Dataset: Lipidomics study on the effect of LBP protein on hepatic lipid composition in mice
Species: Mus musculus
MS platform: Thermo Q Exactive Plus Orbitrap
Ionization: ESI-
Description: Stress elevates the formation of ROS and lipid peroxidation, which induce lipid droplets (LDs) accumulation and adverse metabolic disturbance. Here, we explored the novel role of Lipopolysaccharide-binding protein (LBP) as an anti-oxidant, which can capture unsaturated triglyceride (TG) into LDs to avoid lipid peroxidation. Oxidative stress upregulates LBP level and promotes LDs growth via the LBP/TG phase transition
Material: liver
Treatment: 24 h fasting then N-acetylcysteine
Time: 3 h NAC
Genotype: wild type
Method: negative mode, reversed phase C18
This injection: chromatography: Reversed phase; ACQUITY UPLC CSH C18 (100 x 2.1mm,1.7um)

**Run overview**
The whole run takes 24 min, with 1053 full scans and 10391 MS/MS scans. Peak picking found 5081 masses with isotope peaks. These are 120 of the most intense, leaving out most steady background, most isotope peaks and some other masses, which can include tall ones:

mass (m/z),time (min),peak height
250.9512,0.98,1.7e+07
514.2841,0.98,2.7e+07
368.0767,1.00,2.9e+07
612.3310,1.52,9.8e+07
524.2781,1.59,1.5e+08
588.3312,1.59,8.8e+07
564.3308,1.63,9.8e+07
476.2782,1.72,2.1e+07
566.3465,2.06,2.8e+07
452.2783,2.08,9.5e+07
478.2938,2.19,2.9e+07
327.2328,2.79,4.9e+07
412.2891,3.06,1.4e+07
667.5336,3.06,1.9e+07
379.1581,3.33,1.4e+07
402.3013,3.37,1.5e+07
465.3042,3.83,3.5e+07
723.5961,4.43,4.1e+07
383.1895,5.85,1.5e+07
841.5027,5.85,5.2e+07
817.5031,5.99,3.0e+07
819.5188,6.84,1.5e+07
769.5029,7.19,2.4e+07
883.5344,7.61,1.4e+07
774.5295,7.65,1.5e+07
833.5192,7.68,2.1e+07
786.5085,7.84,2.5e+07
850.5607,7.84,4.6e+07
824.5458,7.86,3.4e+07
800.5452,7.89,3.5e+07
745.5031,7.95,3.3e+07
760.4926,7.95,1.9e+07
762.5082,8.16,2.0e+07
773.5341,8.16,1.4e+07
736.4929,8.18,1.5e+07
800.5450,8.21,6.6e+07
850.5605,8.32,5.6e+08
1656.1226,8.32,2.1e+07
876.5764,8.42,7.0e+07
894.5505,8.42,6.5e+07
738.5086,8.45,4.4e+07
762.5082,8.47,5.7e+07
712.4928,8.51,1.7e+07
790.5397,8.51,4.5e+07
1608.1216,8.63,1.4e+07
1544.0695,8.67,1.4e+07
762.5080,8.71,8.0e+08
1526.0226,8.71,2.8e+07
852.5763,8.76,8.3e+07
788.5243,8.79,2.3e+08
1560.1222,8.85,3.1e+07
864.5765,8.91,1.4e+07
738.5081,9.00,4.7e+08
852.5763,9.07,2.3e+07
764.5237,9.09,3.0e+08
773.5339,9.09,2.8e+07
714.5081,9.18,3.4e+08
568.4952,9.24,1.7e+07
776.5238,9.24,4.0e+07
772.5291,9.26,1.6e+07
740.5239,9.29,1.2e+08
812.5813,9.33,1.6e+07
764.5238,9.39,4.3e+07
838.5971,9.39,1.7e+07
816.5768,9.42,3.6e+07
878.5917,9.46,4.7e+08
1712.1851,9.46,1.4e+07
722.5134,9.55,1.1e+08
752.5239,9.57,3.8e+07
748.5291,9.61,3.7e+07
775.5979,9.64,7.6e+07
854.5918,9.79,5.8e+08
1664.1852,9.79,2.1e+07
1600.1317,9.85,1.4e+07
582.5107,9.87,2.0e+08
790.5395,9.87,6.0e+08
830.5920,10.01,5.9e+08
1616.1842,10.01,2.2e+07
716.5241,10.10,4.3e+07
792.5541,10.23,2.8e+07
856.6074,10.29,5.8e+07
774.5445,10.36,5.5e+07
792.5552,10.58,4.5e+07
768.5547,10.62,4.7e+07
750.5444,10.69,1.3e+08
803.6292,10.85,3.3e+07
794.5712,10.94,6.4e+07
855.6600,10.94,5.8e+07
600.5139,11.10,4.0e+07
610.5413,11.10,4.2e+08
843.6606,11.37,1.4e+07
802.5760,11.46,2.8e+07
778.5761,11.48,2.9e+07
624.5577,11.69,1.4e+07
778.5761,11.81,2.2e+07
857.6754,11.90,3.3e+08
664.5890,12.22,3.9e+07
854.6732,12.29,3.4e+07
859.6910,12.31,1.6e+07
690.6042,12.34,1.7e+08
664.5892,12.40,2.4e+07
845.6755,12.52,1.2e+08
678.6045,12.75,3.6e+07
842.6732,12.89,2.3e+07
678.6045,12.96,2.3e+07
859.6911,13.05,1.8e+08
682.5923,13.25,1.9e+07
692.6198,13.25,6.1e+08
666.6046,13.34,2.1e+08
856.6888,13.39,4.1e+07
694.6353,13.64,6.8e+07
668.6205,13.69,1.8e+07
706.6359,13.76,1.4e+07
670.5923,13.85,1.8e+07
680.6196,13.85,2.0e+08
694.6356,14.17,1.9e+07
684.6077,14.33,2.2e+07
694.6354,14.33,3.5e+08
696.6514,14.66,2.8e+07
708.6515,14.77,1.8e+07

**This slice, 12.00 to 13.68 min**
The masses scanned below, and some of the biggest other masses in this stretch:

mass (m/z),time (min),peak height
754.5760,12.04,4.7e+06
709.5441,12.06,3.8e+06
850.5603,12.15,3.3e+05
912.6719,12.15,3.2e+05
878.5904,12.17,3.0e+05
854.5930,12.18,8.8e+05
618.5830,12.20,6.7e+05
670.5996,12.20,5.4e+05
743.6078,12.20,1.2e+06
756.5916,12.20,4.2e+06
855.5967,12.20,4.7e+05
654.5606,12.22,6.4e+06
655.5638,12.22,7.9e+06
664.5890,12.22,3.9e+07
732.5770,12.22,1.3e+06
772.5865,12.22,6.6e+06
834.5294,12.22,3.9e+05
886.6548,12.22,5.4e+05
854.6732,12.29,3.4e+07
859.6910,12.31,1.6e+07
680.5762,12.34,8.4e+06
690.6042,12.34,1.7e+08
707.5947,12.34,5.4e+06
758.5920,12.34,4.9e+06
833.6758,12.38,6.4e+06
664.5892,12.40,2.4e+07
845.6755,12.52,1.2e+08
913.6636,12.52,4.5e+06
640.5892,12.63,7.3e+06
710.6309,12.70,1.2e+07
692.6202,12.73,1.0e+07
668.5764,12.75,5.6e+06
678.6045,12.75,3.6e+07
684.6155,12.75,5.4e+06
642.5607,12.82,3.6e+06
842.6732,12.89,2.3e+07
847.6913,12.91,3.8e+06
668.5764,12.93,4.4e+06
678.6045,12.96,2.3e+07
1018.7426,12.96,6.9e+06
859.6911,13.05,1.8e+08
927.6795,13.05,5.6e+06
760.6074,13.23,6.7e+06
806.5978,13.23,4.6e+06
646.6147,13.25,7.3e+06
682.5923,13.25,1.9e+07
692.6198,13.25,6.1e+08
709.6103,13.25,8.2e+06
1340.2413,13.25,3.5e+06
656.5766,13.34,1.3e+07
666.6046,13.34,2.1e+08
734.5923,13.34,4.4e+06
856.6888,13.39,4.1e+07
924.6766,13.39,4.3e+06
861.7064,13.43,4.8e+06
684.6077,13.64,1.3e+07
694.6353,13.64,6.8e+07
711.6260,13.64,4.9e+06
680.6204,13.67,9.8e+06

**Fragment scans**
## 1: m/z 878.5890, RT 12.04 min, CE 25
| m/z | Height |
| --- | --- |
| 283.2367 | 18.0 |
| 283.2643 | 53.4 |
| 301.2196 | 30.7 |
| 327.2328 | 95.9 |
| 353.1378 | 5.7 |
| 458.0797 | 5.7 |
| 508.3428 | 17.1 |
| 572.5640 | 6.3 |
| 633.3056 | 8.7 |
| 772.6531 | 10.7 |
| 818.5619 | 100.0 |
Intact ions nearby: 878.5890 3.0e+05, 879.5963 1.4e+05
The ion is C49H85NO10P-. Likely class: Glycerophospholipids.
Annotated peaks:
m/z 283.2643 C18H35O2-
m/z 327.2328 C22H31O2-
m/z 353.1378 C14H26O8P-
m/z 508.3428 C32H46NO4-

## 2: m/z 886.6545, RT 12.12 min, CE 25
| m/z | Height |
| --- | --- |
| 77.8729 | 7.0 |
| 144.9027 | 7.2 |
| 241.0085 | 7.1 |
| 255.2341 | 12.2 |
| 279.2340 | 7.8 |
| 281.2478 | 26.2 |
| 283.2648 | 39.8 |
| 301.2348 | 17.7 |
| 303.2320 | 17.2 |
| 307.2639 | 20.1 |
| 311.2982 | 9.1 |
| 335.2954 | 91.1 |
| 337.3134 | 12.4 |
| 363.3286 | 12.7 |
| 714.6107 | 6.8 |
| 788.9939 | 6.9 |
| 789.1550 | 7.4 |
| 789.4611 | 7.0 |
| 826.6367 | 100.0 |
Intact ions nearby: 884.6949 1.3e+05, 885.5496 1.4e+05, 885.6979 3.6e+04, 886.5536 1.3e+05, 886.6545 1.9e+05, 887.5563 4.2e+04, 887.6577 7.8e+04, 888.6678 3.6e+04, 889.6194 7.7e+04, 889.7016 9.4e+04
The fragments point to phosphatidylcholine: PC 18:0_22:2, C48H92NO8P, [M+HCOO]-. Double-bond positions are not determined.
Annotated peaks:
m/z 281.2478 C18H33O2-
m/z 283.2648 C18H35O2-
m/z 303.2320 C20H31O2-
m/z 307.2639 C20H35O2-
m/z 335.2954 C22H39O2-

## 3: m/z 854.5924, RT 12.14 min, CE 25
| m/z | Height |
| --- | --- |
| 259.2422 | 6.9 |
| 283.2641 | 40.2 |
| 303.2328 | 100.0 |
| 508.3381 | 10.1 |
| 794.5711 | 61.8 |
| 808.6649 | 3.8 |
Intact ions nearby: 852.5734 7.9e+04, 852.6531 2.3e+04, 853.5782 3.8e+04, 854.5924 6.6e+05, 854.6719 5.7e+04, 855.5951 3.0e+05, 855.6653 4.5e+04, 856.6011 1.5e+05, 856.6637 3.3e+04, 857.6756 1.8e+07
The fragments point to phosphatidylcholine: PC 18:0_20:4, C46H84NO8P, [M+HCOO]-.
Annotated peaks:
m/z 259.2422 C19H31-
m/z 283.2641 C18H35O2-
m/z 303.2328 C20H31O2-
m/z 794.5711 C45H81NO8P- (C2H4O2 lost)

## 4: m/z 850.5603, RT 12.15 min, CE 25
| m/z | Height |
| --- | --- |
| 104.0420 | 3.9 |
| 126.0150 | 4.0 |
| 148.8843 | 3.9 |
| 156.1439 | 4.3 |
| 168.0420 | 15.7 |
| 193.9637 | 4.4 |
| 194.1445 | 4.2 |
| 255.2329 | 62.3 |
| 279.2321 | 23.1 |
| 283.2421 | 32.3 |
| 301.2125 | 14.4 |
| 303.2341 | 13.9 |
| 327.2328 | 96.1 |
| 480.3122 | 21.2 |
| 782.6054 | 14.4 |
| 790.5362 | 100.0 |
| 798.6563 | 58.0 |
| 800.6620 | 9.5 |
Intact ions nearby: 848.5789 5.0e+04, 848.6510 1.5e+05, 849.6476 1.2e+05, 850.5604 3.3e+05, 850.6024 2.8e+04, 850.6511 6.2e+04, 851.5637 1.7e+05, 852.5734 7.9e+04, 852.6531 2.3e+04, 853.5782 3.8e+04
PC 16:0_22:6, C46H80NO8P, [M+HCOO]-; phosphatidylcholine by its class-specific fragments.
Annotated peaks:
m/z 168.0420 C8H8O4-•
m/z 255.2329 C16H31O2-
m/z 279.2321 C18H31O2-
m/z 283.2421 C21H31-
m/z 327.2328 C22H31O2-
m/z 480.3122 C30H42NO4-
m/z 790.5362 C45H77NO8P- (C2H4O2 lost)

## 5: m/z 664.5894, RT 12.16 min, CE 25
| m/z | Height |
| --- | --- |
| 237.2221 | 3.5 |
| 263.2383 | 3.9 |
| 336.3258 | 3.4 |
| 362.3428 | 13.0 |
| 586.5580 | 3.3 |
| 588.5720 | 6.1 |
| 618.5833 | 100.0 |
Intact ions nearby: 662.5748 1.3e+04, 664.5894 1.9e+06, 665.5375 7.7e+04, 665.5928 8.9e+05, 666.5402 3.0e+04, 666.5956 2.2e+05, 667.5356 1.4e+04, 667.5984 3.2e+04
The ion is C41H78NO5-. Likely class: Sphingolipids.
Annotated peaks:
m/z 362.3428 C24H44NO-
m/z 588.5720 C39H74NO2- (C2H4O3 lost)
m/z 618.5833 C40H76NO3- (CH2O2 lost)

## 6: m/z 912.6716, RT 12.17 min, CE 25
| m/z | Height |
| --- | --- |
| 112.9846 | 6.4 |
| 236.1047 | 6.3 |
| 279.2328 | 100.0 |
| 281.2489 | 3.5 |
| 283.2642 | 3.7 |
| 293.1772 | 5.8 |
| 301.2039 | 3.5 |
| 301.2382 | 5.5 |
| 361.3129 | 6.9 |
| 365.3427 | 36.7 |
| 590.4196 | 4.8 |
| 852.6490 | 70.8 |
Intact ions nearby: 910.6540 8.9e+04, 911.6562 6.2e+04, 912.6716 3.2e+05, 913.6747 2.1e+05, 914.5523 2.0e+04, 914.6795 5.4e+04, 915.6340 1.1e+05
phosphatidylcholine; PC 18:2_24:1; C50H94NO8P; [M+HCOO]-. Chain lengths come from the fragments; sn-positions and double-bond positions are open.
Annotated peaks:
m/z 236.1047 C9H19NO4P-
m/z 279.2328 C18H31O2-
m/z 301.2382 C17H33O4-
m/z 365.3427 C24H45O2-
m/z 590.4196 C31H61NO7P-
m/z 852.6490 C49H91NO8P- (C2H4O2 lost)

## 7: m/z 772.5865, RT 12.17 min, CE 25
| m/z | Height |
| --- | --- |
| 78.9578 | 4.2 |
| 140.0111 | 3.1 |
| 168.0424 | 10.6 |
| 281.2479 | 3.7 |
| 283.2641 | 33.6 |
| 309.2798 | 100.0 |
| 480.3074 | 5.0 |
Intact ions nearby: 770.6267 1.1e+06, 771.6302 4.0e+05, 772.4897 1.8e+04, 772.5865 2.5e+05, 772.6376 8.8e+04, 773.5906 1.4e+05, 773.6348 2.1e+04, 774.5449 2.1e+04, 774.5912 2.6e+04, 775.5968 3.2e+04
Fragments are those of a phosphatidylethanolamine. Mass fits PE 18:0_20:1, C43H84NO8P, as [M-H]-.
Annotated peaks:
m/z 168.0424 C4H11NO4P-
m/z 283.2641 C18H35O2-
m/z 309.2798 C20H37O2-

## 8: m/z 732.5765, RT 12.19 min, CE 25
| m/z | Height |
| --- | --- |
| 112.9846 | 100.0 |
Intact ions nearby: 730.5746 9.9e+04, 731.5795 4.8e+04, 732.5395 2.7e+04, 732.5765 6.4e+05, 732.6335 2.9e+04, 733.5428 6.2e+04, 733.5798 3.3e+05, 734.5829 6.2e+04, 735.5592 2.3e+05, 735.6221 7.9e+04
Comes out with scan 5, and the two masses fit one molecule, C40H77NO3, as [M+HCOO]- there and [M+HCOO+HCOONa]- here. That would make the ion C42H79NNaO7-.
Annotated peaks:
m/z 112.9846 C2H2NaO4-

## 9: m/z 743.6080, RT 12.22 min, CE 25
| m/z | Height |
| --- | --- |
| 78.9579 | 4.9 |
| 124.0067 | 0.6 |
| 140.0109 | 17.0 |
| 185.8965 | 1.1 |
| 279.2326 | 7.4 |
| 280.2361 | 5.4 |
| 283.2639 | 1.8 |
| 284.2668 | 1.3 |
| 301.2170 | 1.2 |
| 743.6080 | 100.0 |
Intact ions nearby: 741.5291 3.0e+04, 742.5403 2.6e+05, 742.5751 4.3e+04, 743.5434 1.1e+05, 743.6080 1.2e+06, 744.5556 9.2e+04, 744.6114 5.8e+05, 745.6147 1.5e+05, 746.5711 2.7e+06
[M-H]- of PE-Cer 40:1;O2, C42H85N2O6P.
Annotated peaks:
m/z 140.0109 C2H7NO4P-
m/z 279.2326 C18H31O2-
m/z 283.2639 C18H35O2-
m/z 301.2170 C20H29O2-
m/z 743.6080 C42H84N2O6P- precursor

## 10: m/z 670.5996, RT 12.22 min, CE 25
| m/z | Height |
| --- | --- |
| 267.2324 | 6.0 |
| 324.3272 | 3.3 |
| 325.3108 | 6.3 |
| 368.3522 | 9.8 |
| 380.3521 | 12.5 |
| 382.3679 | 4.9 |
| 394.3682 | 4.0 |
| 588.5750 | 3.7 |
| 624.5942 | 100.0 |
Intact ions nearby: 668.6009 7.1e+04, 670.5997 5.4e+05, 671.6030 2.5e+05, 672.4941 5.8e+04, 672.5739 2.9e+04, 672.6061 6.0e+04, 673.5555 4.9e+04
The ion is C40H80NO6-. Likely class: Sphingolipids.
Annotated peaks:
m/z 267.2324 C17H31O2-
m/z 325.3108 C21H41O2-
m/z 368.3522 C23H46NO2-
m/z 380.3521 C24H46NO2-
m/z 382.3679 C24H48NO2-
m/z 394.3682 C25H48NO2-
m/z 624.5942 C39H78NO4- (CH2O2 lost)

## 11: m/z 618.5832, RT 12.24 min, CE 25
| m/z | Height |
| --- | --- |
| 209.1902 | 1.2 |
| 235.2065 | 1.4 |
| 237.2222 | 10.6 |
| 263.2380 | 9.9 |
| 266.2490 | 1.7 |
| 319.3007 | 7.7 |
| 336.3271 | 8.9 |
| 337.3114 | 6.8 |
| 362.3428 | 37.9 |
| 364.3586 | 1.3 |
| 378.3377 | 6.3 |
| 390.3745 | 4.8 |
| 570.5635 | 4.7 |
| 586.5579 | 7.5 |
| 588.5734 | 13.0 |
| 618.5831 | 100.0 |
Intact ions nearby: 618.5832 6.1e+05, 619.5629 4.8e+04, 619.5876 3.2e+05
Appears at about the same time as scan 5, and together they fit one molecule, C40H77NO3, as [M+HCOO]- there and [M-H]- here. That would make the ion C40H76NO3-.
Annotated peaks:
m/z 237.2222 C16H29O-
m/z 263.2380 C18H31O-
m/z 266.2490 C17H32NO-
m/z 319.3007 C22H39O-
m/z 336.3271 C22H42NO-
m/z 337.3114 C22H41O2-
m/z 362.3428 C24H44NO-
m/z 378.3377 C24H44NO2-
m/z 390.3745 C26H48NO-
m/z 586.5579 C39H72NO2- (CH4O lost)
m/z 588.5734 C39H74NO2- (CH2O lost)
m/z 618.5831 C40H76NO3- precursor

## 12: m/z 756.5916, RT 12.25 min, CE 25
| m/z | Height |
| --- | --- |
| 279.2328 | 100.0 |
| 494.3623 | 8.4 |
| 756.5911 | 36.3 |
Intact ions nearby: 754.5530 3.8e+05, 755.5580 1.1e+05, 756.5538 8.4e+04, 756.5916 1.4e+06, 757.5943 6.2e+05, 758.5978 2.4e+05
Likely formula C43H84NO7P ([M-H]-, ion C43H83NO7P-). Likely class: Glycerophospholipids.
Annotated peaks:
m/z 279.2328 C18H31O2-
m/z 494.3623 C25H53NO6P-
m/z 756.5911 C43H83NO7P- precursor

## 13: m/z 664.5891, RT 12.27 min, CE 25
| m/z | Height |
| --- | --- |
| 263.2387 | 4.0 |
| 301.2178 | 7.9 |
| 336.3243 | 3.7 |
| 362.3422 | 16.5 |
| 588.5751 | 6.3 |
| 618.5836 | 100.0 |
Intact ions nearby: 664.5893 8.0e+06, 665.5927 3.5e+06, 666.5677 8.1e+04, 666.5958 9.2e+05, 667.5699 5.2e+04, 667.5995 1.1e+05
The ion is C41H78NO5-. Likely class: Sphingolipids.
Annotated peaks:
m/z 263.2387 C18H31O-
m/z 301.2178 C20H29O2-
m/z 362.3422 C24H44NO-
m/z 618.5836 C40H76NO3- (CH2O2 lost)

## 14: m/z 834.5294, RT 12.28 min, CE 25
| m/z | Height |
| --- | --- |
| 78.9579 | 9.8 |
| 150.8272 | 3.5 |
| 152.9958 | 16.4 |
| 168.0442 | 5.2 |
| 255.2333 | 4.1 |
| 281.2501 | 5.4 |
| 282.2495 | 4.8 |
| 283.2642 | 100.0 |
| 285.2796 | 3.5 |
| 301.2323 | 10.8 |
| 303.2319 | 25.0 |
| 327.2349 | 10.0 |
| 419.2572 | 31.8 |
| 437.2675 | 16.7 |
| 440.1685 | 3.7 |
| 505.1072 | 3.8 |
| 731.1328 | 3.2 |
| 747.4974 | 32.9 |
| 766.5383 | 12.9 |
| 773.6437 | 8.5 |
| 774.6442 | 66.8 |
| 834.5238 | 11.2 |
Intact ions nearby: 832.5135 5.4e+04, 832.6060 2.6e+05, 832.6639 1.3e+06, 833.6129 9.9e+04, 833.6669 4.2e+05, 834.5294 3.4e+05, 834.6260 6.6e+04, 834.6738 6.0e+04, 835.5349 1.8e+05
Likely formula C46H78NO10P ([M-H]-, ion C46H77NO10P-). Likely class: Glycerophospholipids.
Annotated peaks:
m/z 152.9958 C3H6O5P-
m/z 255.2333 C16H31O2-
m/z 283.2642 C18H35O2-
m/z 303.2319 C20H31O2-
m/z 419.2572 C21H40O6P-
m/z 437.2675 C21H42O7P-
m/z 747.4974 C43H72O8P- (C3H5NO2 lost)
m/z 834.5238 C46H77NO10P- precursor

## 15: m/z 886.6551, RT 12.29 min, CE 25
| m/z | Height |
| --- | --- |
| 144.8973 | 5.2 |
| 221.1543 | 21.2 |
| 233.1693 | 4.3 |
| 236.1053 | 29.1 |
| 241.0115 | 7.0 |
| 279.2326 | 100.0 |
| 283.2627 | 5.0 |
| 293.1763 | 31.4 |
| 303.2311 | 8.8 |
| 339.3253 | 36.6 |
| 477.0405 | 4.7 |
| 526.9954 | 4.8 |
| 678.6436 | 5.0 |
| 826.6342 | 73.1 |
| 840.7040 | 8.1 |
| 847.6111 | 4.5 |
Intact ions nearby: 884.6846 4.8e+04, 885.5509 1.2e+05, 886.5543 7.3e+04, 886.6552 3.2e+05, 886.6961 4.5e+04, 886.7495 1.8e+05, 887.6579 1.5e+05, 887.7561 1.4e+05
The fragments point to phosphatidylcholine: PC 18:2_22:0, C48H92NO8P, [M+HCOO]-.
Annotated peaks:
m/z 221.1543 C14H21O2-
m/z 236.1053 C9H19NO4P-
m/z 241.0115 C6H10O8P-
m/z 279.2326 C18H31O2-
m/z 293.1763 C17H25O4-
m/z 826.6342 C47H89NO8P- (C2H4O2 lost)

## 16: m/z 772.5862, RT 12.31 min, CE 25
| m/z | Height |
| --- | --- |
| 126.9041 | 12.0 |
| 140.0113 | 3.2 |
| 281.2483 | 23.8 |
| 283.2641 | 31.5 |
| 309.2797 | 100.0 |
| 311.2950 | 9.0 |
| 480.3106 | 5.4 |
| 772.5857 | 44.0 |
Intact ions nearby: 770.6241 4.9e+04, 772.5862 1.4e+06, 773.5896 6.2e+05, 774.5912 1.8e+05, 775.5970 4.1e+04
PE 18:0_20:1, C43H84NO8P, [M-H]-; phosphatidylethanolamine by its class-specific fragments. Chain lengths come from the fragments; sn-positions and double-bond positions are open.
Annotated peaks:
m/z 281.2483 C18H33O2-
m/z 283.2641 C18H35O2-
m/z 309.2797 C20H37O2-
m/z 311.2950 C20H39O2-
m/z 772.5857 C43H83NO8P- precursor

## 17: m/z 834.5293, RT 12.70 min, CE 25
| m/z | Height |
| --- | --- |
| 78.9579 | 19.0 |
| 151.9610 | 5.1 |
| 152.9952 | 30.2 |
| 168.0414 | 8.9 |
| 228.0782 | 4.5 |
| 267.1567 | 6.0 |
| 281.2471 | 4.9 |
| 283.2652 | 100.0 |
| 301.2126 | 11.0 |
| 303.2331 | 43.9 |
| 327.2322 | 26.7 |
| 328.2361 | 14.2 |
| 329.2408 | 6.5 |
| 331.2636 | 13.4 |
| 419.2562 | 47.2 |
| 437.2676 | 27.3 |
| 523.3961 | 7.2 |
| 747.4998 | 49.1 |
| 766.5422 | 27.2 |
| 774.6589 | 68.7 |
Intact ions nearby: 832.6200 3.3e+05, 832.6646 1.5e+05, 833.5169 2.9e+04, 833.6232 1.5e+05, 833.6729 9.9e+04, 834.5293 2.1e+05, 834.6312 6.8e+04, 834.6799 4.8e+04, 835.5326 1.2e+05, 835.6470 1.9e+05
Lipid: PS 18:0_22:6 (C46H78NO10P, [M-H]-). Chain lengths come from the fragments; sn-positions and double-bond positions are open.
Annotated peaks:
m/z 152.9952 C3H6O5P-
m/z 303.2331 C20H31O2-
m/z 327.2322 C22H31O2-
m/z 331.2636 C22H35O2-
m/z 419.2562 C21H40O6P-
m/z 437.2676 C21H42O7P-

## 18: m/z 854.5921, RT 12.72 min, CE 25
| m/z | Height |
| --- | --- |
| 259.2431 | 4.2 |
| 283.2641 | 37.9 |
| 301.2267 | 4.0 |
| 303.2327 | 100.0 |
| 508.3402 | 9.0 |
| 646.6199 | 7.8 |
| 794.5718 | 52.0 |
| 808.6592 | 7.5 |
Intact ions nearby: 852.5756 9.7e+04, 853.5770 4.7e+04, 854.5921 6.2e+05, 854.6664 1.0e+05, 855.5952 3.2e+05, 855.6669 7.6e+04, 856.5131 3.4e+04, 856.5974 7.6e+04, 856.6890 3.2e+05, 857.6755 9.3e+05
PC 18:0_20:4, C46H84NO8P, [M+HCOO]-; phosphatidylcholine by its class-specific fragments. Double-bond positions are not determined.
Annotated peaks:
m/z 259.2431 C19H31-
m/z 283.2641 C18H35O2-
m/z 303.2327 C20H31O2-
m/z 508.3402 C25H51NO7P-
m/z 794.5718 C45H81NO8P- (C2H4O2 lost)

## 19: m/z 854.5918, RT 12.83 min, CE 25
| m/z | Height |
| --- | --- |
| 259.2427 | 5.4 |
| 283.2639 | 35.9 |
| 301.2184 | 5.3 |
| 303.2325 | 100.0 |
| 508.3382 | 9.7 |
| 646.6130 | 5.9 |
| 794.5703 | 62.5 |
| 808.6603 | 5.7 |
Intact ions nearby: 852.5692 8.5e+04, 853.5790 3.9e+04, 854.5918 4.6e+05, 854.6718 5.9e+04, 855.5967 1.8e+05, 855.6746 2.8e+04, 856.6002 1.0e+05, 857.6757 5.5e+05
PC 18:0_20:4, C46H84NO8P, [M+HCOO]-; phosphatidylcholine by its class-specific fragments.
Annotated peaks:
m/z 259.2427 C19H31-
m/z 283.2639 C18H35O2-
m/z 303.2325 C20H31O2-
m/z 646.6130 C42H80NO3-
m/z 794.5703 C45H81NO8P- (C2H4O2 lost)

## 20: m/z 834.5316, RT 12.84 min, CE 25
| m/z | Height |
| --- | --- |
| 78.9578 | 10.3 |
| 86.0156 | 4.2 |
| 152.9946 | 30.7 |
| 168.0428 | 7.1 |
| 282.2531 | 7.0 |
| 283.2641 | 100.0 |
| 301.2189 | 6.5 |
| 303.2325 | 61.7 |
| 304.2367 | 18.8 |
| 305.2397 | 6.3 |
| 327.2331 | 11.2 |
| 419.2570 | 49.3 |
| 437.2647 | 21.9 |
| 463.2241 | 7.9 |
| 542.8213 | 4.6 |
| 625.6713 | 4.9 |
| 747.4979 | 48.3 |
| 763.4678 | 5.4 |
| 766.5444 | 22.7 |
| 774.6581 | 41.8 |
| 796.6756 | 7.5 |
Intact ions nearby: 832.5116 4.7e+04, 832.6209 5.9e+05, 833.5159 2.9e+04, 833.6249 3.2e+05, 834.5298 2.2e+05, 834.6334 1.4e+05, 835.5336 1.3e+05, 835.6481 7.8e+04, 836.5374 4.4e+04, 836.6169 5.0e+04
The fragments point to phosphatidylserine: PS 18:0_22:6, C46H78NO10P, [M-H]-.
Annotated peaks:
m/z 168.0428 C4H11NO4P-
m/z 283.2641 C18H35O2-
m/z 303.2325 C20H31O2-
m/z 327.2331 C22H31O2-
m/z 419.2570 C21H40O6P-
m/z 463.2241 C25H36O6P-
m/z 747.4979 C43H72O8P- (C3H5NO2 lost)

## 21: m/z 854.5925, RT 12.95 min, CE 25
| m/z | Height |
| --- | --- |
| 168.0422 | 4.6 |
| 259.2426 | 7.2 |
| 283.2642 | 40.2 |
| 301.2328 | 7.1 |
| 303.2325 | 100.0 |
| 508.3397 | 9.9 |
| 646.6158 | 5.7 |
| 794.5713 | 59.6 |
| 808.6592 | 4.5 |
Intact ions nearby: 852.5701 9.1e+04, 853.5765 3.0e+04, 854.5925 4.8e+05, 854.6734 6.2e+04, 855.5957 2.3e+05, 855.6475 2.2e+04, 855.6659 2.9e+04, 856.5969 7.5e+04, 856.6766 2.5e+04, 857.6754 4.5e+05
[M+HCOO]- of PC 18:0_20:4, C46H84NO8P (rule-based lipid annotation). Chain lengths come from the fragments; sn-positions and double-bond positions are open.
Annotated peaks:
m/z 168.0422 C4H11NO4P-
m/z 259.2426 C19H31-
m/z 283.2642 C18H35O2-
m/z 303.2325 C20H31O2-
m/z 508.3397 C25H51NO7P-
m/z 794.5713 C45H81NO8P- (C2H4O2 lost)

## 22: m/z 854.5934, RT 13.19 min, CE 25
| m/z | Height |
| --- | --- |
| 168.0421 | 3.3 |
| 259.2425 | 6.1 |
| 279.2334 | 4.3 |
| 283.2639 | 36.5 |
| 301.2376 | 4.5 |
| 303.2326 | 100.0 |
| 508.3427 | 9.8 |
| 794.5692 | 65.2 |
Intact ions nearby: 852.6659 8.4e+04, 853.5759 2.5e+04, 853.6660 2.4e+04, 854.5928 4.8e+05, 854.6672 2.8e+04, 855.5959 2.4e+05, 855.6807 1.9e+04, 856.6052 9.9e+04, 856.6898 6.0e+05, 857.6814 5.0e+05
Fragments are those of a phosphatidylcholine. Mass fits PC 18:0_20:4, C46H84NO8P, as [M+HCOO]-. Chain lengths come from the fragments; sn-positions and double-bond positions are open.
Annotated peaks:
m/z 259.2425 C19H31-
m/z 279.2334 C18H31O2-
m/z 283.2639 C18H35O2-
m/z 301.2376 C17H33O4-
m/z 303.2326 C20H31O2-
m/z 794.5692 C45H81NO8P- (C2H4O2 lost)

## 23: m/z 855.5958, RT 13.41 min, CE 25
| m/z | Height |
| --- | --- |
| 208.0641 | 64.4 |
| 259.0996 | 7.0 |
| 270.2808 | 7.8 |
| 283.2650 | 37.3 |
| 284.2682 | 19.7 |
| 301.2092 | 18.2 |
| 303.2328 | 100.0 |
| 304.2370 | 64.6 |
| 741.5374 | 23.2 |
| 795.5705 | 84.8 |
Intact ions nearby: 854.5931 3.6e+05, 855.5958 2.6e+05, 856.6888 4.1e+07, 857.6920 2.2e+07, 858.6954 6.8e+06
The ion is C47H85NO10P-. What was isolated is the M+1 isotope of that ion.

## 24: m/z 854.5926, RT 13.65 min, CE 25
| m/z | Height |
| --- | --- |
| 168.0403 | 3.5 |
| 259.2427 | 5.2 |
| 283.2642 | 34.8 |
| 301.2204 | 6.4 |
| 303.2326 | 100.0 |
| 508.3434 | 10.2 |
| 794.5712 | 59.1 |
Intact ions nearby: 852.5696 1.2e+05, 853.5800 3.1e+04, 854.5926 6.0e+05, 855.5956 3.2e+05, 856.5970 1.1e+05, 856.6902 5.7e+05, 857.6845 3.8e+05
phosphatidylcholine; PC 18:0_20:4; C46H84NO8P; [M+HCOO]-. Chain lengths come from the fragments; sn-positions and double-bond positions are open.
Annotated peaks:
m/z 259.2427 C19H31-
m/z 283.2642 C18H35O2-
m/z 303.2326 C20H31O2-
m/z 794.5712 C45H81NO8P- (C2H4O2 lost)

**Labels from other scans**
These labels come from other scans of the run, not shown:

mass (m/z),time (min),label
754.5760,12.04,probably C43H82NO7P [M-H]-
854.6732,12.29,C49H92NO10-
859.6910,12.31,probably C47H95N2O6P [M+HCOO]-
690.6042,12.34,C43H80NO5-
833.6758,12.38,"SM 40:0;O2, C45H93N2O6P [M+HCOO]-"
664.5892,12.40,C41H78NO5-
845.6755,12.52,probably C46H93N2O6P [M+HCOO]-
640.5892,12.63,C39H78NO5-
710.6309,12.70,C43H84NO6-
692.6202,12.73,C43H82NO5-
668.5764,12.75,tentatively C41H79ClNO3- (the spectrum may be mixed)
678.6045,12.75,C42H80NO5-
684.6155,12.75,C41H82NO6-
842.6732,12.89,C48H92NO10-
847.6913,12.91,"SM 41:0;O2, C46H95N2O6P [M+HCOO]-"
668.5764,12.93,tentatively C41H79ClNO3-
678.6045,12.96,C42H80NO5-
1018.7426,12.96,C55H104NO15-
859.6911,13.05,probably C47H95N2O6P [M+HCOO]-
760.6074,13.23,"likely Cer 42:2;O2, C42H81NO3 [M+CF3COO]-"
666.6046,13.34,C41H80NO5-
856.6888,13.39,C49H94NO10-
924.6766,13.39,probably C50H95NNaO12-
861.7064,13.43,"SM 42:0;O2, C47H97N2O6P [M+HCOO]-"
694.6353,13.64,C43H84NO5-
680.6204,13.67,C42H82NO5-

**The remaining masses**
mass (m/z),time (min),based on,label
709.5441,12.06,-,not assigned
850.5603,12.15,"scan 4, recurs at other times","PC 16:0_22:6, C46H80NO8P [M+HCOO]- (perhaps background, or a peak's tail)"
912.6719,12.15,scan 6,"PC 18:2_24:1, C50H94NO8P [M+HCOO]-"
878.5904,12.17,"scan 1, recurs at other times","C49H85NO10P- (perhaps background, or a peak's tail)"
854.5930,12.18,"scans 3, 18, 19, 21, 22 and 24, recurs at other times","PC 18:0_20:4, C46H84NO8P [M+HCOO]- (perhaps background, or a peak's tail)"
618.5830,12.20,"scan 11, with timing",probably [M-H]- of the molecule that gives 664.5890 (C40H77NO3)
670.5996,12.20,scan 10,C40H80NO6-
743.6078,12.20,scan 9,"PE-Cer 40:1;O2, C42H85N2O6P [M-H]-"
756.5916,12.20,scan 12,probably C43H84NO7P [M-H]-
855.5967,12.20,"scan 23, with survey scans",probably an isotope peak of 854.5930
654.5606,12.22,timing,probably [M+Cl]- of the molecule that gives 664.5890 (C40H77NO3)
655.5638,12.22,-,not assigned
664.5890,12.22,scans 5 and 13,"C41H78NO5-, which with 618.5830, 654.5606 and 732.5770 fits [M+HCOO]- of C40H77NO3"
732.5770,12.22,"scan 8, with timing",probably [M+HCOO+HCOONa]- of the molecule that gives 664.5890 (C40H77NO3)
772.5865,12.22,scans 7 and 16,"PE 18:0_20:1, C43H84NO8P [M-H]-"
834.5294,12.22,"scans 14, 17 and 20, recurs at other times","PS 18:0_22:6, C46H78NO10P [M-H]- (perhaps background, or a peak's tail)"
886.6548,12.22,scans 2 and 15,"PC 18:0_22:2, C48H92NO8P [M+HCOO]-"
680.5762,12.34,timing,probably [M+Cl]- of the molecule that gives 690.6042 (C42H79NO3)
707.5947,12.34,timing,probably [M+NO3]- of the molecule that gives 690.6042 (C42H79NO3)
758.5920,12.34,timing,probably [M+HCOO+HCOONa]- of the molecule that gives 690.6042 (C42H79NO3)
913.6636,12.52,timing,probably [M+HCOO+HCOONa]- of the molecule that gives 845.6755 (C46H93N2O6P)
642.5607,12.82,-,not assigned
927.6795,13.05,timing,probably [M+HCOO+HCOONa]- of the molecule that gives 859.6911 (C47H95N2O6P)
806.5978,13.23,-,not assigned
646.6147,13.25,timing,probably [M-H]- of the molecule that gives 760.6074 (likely Cer 42:2;O2)
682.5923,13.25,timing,probably [M+Cl]- of the molecule that gives 760.6074 (likely Cer 42:2;O2)
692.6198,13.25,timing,probably [M+HCOO]- of the molecule that gives 760.6074 (likely Cer 42:2;O2)
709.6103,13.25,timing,probably [M+NO3]- of the molecule that gives 760.6074 (likely Cer 42:2;O2)
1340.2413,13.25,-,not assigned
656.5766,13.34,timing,probably [M+Cl]- of the molecule that gives 666.6046 (C40H79NO3)
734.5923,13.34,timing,probably [M+HCOO+HCOONa]- of the molecule that gives 666.6046 (C40H79NO3)
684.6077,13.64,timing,probably [M+Cl]- of the molecule that gives 694.6353 (C42H83NO3)
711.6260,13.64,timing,probably [M+NO3]- of the molecule that gives 694.6353 (C42H83NO3)

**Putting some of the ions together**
- At 12.22 min, 4 masses probably come from one molecule, C40H77NO3: 664.5890 [M+HCOO]-, 618.5830 [M-H]-, 654.5606 [M+Cl]- and 732.5770 [M+HCOO+HCOONa]-.
- At 12.34 min, 4 masses probably come from one molecule, C42H79NO3: 690.6042 [M+HCOO]-, 680.5762 [M+Cl]-, 707.5947 [M+NO3]- and 758.5920 [M+HCOO+HCOONa]-.
- At 12.52 min, 2 masses probably come from one molecule, C46H93N2O6P: 845.6755 [M+HCOO]- and 913.6636 [M+HCOO+HCOONa]-.
- At 13.05 min, 2 masses probably come from one molecule, C47H95N2O6P: 859.6911 [M+HCOO]- and 927.6795 [M+HCOO+HCOONa]-.
- At 13.23 min, 5 masses probably come from one molecule, likely Cer 42:2;O2 (C42H81NO3): 760.6074 [M+CF3COO]-, 646.6147 [M-H]-, 692.6198 [M+HCOO]-, 682.5923 [M+Cl]- and 709.6103 [M+NO3]-.
- At 13.34 min, 3 masses probably come from one molecule, C40H79NO3: 666.6046 [M+HCOO]-, 656.5766 [M+Cl]- and 734.5923 [M+HCOO+HCOONa]-.
- At 13.64 min, 3 masses probably come from one molecule, C42H83NO3: 694.6353 [M+HCOO]-, 684.6077 [M+Cl]- and 711.6260 [M+NO3]-.